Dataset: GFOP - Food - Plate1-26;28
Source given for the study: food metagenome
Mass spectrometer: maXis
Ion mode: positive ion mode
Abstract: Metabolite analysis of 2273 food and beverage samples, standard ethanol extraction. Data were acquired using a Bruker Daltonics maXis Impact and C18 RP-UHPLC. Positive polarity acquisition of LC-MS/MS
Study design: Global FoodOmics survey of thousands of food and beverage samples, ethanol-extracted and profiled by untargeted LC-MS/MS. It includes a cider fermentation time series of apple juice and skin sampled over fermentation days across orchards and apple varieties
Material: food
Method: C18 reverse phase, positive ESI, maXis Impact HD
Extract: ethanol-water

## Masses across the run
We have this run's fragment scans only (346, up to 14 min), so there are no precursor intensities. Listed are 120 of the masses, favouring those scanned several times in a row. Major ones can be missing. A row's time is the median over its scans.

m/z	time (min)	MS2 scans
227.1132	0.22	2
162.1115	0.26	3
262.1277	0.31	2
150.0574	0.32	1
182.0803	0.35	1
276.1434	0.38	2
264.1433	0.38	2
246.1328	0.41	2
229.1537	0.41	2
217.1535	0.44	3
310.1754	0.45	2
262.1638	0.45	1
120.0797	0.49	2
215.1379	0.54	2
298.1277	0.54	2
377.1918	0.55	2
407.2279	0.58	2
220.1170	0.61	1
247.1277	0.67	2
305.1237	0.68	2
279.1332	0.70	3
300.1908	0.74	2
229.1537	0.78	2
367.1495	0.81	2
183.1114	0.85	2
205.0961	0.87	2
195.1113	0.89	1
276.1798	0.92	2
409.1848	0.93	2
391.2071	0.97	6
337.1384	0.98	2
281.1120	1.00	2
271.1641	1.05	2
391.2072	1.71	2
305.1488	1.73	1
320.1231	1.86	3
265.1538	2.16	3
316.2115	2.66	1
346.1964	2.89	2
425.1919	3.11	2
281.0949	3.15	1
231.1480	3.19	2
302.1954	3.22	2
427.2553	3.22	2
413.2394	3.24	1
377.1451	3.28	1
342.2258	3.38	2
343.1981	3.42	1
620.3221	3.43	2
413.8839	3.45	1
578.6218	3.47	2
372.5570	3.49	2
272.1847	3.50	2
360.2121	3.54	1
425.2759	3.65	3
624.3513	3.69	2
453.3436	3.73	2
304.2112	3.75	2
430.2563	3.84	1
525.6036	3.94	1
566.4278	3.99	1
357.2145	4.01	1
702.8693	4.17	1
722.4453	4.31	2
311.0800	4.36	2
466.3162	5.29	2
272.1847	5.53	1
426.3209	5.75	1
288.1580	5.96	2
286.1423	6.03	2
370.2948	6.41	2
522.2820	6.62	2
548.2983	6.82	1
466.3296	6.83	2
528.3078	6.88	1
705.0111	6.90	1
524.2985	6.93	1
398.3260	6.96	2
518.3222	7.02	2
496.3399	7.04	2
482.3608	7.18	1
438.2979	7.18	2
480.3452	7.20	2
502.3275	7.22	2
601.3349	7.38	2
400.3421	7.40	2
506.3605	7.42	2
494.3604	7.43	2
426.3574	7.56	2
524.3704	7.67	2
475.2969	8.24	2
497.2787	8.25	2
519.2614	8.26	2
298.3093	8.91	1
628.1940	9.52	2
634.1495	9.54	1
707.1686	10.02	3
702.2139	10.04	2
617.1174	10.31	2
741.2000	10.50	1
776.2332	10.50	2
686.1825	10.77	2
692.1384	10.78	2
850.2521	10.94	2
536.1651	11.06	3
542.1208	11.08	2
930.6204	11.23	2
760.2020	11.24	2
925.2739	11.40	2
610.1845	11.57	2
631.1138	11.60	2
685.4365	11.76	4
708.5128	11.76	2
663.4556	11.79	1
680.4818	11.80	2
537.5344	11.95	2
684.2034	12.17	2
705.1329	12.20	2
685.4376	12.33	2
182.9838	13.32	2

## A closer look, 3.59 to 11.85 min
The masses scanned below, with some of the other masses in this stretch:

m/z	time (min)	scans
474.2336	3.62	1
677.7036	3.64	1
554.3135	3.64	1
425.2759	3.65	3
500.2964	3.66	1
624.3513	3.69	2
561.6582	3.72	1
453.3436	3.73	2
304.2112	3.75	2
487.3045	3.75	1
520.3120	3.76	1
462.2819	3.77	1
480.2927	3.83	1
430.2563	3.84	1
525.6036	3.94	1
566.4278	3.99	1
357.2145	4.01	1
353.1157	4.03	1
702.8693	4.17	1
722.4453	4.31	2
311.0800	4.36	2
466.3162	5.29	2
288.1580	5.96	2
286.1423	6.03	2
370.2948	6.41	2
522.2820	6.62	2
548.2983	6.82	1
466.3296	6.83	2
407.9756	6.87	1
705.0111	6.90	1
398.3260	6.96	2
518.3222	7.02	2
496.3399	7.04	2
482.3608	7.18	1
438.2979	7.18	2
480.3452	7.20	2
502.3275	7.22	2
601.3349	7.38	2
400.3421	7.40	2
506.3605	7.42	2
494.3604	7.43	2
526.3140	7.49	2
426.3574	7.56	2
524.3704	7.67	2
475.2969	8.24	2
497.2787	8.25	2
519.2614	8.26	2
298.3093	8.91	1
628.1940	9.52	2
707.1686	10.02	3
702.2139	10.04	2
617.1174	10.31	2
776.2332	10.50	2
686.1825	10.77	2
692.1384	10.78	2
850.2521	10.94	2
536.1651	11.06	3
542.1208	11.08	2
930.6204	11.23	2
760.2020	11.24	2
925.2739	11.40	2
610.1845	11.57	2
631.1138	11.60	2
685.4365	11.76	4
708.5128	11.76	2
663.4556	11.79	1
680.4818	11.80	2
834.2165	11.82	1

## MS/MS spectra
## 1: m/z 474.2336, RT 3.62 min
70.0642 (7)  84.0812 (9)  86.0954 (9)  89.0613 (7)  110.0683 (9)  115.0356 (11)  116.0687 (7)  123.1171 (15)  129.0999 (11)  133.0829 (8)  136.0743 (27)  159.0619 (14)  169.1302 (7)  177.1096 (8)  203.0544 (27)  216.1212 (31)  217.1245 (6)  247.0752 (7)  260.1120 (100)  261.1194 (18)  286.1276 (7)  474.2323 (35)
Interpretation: Best ion formula, uncertain: C22H36NO10+. This ion alone may not settle the call. (p = 0.54)

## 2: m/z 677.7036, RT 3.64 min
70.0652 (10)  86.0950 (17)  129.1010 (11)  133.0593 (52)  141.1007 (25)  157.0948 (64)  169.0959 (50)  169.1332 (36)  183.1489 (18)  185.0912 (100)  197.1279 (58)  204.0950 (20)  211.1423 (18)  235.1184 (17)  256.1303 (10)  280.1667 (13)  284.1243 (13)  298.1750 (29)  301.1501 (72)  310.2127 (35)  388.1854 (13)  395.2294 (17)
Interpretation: Low-mass fragments fit 86.0950 C5H12N+, 70.0652 C4H8N+. Often a marker: 86.0950 (leucine or isoleucine immonium); isomers are possible.

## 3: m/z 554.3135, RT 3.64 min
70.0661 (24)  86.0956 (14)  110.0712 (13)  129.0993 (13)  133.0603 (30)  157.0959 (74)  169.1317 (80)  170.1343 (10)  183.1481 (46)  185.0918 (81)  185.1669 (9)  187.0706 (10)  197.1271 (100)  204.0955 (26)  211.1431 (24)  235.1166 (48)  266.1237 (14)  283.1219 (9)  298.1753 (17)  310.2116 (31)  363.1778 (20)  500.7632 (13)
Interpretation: Low-mass fragments fit 86.0956 C5H12N+, 70.0661 C4H8N+. Often a marker: 70.0661 (proline immonium); isomers are possible.

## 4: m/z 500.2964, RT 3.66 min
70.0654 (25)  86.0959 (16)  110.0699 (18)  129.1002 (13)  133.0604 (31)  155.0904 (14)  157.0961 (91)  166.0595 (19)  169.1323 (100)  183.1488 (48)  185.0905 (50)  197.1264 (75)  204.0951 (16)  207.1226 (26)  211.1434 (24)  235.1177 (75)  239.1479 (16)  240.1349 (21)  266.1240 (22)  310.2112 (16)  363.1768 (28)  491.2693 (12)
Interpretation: Low-mass fragments fit 86.0959 C5H12N+, 70.0654 C4H8N+. Often a marker: 86.0959 (leucine or isoleucine immonium), 70.0654 (proline immonium); isomers are possible.

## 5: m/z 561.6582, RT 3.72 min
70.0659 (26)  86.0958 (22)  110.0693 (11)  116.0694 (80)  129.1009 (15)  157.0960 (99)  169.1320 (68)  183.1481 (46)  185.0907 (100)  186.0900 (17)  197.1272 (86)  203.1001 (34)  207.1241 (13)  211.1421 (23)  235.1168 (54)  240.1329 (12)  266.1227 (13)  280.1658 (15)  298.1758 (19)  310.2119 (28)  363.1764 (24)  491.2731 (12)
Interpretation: Low-mass fragments fit 116.0694 C5H10NO2+, 86.0958 C5H12N+, 70.0659 C4H8N+. Often a marker: 86.0958 (leucine or isoleucine immonium), 70.0659 (proline immonium); isomers are possible.

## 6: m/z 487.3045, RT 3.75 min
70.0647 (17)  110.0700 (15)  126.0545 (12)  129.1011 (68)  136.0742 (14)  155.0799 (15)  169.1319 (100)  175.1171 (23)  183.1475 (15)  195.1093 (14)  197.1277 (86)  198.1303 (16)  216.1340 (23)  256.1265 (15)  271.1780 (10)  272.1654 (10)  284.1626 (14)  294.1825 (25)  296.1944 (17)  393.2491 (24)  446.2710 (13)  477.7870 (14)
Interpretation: Low-mass fragments fit 70.0647 C4H8N+. Often a marker: 70.0647 (proline immonium); isomers are possible.

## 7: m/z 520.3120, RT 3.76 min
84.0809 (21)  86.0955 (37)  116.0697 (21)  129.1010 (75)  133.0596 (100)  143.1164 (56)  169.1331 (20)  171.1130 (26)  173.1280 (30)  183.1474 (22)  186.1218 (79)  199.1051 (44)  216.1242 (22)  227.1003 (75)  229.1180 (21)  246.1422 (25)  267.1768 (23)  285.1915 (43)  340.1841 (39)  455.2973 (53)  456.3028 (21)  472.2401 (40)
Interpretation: Low-mass fragments fit 116.0697 C5H10NO2+, 86.0955 C5H12N+, 84.0809 C5H10N+. Often a marker: 86.0955 (leucine or isoleucine immonium), 84.0809 (lysine or pipecolate immonium); isomers are possible.

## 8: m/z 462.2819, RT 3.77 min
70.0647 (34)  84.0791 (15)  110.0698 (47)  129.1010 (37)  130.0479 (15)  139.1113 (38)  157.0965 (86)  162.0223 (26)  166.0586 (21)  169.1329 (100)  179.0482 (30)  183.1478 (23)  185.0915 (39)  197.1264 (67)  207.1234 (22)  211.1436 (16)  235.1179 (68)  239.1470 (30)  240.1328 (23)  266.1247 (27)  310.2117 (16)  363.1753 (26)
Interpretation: Low-mass fragments fit 84.0791 C5H10N+, 70.0647 C4H8N+. Often a marker: 84.0791 (lysine or pipecolate immonium), 70.0647 (proline immonium); isomers are possible.

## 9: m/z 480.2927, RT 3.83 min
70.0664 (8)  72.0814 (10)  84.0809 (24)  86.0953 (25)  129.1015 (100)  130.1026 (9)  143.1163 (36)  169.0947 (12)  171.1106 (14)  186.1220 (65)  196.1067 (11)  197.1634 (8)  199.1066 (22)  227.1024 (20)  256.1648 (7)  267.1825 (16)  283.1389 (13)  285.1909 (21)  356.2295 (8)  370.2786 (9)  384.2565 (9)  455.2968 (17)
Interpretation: Best ion formula, uncertain: C27H38N5O3+. This scan alone may not settle the call. (p = 0.60)

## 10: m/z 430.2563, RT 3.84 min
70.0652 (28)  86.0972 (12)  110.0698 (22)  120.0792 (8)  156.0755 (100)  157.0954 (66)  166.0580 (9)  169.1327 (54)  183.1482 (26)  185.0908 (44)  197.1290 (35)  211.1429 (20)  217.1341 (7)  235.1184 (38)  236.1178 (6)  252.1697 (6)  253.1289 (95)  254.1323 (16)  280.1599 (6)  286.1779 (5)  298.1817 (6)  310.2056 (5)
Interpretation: Likely formula C20H35N3O7 ([M+H]+, ion C20H36N3O7+). This scan alone may not settle the call. (p = 0.81).
Ranked candidates for C20H35N3O7 [M+H]+:
- CCCCCCCC(=O)NC(COC1OC(CO)C(O)C(O)C1O)Cc1cnc[nH]1 (in silico) (0.16)
- something else (0.84)

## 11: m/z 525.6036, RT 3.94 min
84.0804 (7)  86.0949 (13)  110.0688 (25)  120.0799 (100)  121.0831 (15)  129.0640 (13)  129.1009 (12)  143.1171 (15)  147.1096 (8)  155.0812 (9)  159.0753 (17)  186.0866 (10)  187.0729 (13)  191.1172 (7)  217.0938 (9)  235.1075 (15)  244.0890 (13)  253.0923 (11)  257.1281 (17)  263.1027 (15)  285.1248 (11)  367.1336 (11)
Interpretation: Low-mass fragments fit 120.0799 C8H10N+, 86.0949 C5H12N+, 84.0804 C5H10N+. Often a marker: 120.0799 (phenylalanine immonium); isomers are possible.

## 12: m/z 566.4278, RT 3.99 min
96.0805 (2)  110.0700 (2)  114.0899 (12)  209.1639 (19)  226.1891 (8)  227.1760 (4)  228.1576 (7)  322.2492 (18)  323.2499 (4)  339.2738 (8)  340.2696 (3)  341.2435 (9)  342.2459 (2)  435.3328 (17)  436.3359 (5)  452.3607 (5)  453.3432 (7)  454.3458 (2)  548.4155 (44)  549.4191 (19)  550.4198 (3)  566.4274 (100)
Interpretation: Neutral losses: H2O to 548.4155. Likely formula C30H55N5O5 ([M+H]+, ion C30H56N5O5+). (p = 0.84).
Ranked candidates for C30H55N5O5 [M+H]+:
- O=C1CCCCCNC(=O)CCCCCNC(=O)CCCCCNC(=O)CCCCCNC(=O)CCCCCN1 (0.45)
- something else (0.55)

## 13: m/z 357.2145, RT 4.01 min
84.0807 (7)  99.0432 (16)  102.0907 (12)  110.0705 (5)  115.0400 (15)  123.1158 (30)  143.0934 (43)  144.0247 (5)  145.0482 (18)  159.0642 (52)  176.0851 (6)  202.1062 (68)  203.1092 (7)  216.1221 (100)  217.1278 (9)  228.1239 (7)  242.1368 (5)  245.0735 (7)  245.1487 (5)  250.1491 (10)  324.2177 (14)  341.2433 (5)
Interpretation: Reads as magnesium adduct ion (MgC17H34N2O2Cl+). (p = 0.51)

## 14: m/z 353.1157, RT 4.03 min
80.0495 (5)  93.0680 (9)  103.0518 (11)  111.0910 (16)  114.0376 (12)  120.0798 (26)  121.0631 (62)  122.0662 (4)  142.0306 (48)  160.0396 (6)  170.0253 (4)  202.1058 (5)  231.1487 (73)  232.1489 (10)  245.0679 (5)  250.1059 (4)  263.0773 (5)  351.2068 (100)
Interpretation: Low-mass fragments fit 111.0910 C6H11N2+, 80.0495 C5H6N+.

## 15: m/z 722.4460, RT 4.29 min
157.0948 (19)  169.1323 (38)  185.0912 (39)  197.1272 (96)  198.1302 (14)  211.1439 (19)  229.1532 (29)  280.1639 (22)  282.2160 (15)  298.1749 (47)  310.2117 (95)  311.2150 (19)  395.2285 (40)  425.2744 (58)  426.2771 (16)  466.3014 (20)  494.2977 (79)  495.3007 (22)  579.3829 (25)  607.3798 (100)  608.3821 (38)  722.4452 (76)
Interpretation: Likely formula C35H59N7O9 ([M+H]+, ion C35H60N7O9+). (p = 0.89) Class: Polypeptides.

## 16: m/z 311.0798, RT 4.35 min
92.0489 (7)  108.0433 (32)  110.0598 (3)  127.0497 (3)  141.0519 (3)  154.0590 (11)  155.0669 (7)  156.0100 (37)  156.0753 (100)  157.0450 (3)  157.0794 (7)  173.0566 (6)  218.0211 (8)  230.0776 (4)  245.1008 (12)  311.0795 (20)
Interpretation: [M+H]+ of C12H14N4O4S, probably Sulfadimethoxine, COc1cc(NS(=O)(=O)c2ccc(N)cc2)nc(OC)n1. (p = 0.79). Class: Benzene and substituted derivatives.
Ranked candidates for C12H14N4O4S [M+H]+:
- Sulfadimethoxine, COc1cc(NS(=O)(=O)c2ccc(N)cc2)nc(OC)n1 (0.79)
- sulphamoprine, COc1cc(OC)nc(NS(=O)(=O)c2ccc(N)cc2)n1 (0.09)
- Sulfadoxine, COc1ncnc(NS(=O)(=O)c2ccc(N)cc2)c1OC (0.05)
- something else (0.07)

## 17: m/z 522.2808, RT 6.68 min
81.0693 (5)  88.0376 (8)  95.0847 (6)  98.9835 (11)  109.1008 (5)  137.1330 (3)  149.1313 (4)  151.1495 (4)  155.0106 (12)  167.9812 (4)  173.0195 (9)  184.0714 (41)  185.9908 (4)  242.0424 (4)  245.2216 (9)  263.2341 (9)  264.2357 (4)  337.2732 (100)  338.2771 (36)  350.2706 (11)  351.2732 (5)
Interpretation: Probably LPS 18:2, C24H44NO9P, as [M+H]+. (p = 0.71)

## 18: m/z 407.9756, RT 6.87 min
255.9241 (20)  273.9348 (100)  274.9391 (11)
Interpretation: Reads as inorganic or metal-containing ion. (p = 0.80)

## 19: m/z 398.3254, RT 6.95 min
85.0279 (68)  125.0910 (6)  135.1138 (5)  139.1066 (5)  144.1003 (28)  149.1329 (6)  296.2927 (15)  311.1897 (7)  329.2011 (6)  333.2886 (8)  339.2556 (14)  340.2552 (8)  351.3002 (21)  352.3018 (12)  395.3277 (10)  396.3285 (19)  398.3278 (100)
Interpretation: The ion is C23H44NO4+. (p = 0.95) Class: Fatty Acyls. This scan alone may not settle the call.

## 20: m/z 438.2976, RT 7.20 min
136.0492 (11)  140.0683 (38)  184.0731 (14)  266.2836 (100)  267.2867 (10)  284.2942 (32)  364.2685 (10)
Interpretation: Best ion formula, uncertain: C21H45NO6P+. (p = 0.62)

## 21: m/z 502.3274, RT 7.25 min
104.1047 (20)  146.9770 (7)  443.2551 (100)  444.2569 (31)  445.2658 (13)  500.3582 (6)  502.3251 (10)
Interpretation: The ion is C24H50NNaO6P+. This ion alone may not settle the call.

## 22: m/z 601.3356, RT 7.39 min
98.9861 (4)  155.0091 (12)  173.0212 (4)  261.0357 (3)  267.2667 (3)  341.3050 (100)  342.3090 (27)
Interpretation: Probably LPI 18:0, C27H53O12P, as [M+H]+. (p = 0.78)

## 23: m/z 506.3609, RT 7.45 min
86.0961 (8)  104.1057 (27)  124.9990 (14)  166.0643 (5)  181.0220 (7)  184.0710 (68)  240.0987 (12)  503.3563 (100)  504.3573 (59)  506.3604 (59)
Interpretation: The ion is C26H53NO6P+. This scan alone may not settle the call.

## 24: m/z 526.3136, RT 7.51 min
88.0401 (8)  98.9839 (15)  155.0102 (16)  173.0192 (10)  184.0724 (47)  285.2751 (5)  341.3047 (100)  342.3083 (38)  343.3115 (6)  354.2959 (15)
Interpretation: A weak lead: LPS 18:0, C24H48NO9P, [M+H]+. (p = 0.56)

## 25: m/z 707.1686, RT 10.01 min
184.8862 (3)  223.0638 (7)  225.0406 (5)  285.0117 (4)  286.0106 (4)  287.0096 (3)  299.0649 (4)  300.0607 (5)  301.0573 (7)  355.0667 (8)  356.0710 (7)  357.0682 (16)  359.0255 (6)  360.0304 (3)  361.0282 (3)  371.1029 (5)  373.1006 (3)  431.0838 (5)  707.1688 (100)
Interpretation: Reads as siloxane background ion. This scan alone may not settle the call. (p = 0.93)

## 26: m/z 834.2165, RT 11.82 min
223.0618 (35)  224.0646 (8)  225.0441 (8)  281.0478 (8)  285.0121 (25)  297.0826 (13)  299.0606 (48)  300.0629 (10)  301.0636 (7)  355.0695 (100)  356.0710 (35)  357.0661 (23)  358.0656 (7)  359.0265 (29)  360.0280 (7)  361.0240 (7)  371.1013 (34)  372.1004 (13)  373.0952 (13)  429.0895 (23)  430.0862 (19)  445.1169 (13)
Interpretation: Reads as siloxane background ion. (p = 0.95)

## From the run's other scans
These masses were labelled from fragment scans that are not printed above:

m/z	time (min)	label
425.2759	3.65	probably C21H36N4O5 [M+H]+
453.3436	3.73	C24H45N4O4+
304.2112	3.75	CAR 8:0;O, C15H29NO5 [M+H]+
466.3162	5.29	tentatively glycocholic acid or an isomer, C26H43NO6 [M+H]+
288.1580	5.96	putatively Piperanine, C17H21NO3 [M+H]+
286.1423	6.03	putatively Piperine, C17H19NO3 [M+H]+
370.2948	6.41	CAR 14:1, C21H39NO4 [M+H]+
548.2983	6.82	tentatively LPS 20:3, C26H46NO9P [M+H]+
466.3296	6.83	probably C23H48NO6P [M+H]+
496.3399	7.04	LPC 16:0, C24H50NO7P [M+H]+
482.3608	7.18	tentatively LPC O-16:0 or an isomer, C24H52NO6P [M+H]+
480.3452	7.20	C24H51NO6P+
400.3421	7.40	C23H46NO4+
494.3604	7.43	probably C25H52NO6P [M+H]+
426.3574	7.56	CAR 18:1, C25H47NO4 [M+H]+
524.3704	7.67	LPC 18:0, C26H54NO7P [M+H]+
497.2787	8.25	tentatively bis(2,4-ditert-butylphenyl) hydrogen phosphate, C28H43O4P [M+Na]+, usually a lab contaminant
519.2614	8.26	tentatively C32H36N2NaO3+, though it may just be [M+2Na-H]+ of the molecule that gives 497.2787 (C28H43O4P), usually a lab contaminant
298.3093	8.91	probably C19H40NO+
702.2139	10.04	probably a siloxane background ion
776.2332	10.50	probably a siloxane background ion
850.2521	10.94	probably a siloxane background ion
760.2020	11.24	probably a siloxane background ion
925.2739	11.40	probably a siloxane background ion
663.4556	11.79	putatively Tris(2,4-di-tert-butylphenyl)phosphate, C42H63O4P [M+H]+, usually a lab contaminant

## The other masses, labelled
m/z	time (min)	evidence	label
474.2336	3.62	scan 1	tentatively C22H36NO10+
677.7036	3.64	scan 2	unknown
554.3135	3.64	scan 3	unknown
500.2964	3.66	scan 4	unknown
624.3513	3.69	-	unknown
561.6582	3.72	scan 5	unknown
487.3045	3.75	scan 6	unknown
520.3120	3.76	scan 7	unknown
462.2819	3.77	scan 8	unknown
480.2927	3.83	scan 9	tentatively C27H38N5O3+
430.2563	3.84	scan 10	probably C20H35N3O7 [M+H]+
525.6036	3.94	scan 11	unknown
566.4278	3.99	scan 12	probably C30H55N5O5 [M+H]+
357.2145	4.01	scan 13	probably a magnesium adduct ion
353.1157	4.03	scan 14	unknown
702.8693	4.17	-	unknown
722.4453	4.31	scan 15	probably C35H59N7O9 [M+H]+
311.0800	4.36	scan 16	likely Sulfadimethoxine, C12H14N4O4S [M+H]+, often an added standard
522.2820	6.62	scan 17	likely LPS 18:2, C24H44NO9P [M+H]+
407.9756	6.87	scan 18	probably an inorganic or metal-containing ion
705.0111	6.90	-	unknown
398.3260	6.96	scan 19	probably C23H44NO4+
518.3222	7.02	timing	probably [M+Na]+ of the molecule that gives 496.3399 (LPC 16:0)
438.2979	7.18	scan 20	tentatively C21H45NO6P+
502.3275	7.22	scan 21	probably C24H50NNaO6P+
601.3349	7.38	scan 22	likely LPI 18:0, C27H53O12P [M+H]+
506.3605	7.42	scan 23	probably C26H53NO6P+
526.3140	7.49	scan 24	tentatively LPS 18:0, C24H48NO9P [M+H]+
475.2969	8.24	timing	probably [M+H]+ of the molecule that gives 497.2787 (C28H43O4P), usually a lab contaminant
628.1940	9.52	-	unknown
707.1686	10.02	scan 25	probably a siloxane background ion
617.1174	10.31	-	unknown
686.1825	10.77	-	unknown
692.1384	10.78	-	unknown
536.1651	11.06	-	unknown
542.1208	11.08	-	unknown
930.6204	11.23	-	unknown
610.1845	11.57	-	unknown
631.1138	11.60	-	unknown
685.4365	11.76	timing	probably [M+Na]+ of the molecule that gives 663.4556 (putatively Tris(2,4-di-tert-butylphenyl)phosphate), usually a lab contaminant
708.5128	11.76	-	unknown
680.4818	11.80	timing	probably [M+NH4]+ of the molecule that gives 663.4556 (putatively Tris(2,4-di-tert-butylphenyl)phosphate), usually a lab contaminant
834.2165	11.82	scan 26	probably a siloxane background ion

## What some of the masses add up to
- At 7.04 min, 2 masses probably come from one molecule, LPC 16:0 (C24H50NO7P): 496.3399 [M+H]+ and 518.3222 [M+Na]+.
- At 8.25 min, 2 masses probably come from one molecule, tentatively bis(2,4-ditert-butylphenyl) hydrogen phosphate (C28H43O4P), usually a lab contaminant: 497.2787 [M+Na]+ and 475.2969 [M+H]+.
- At 11.79 min, 3 masses probably come from one molecule, putatively Tris(2,4-di-tert-butylphenyl)phosphate (C42H63O4P), usually a lab contaminant: 663.4556 [M+H]+, 685.4365 [M+Na]+ and 680.4818 [M+NH4]+.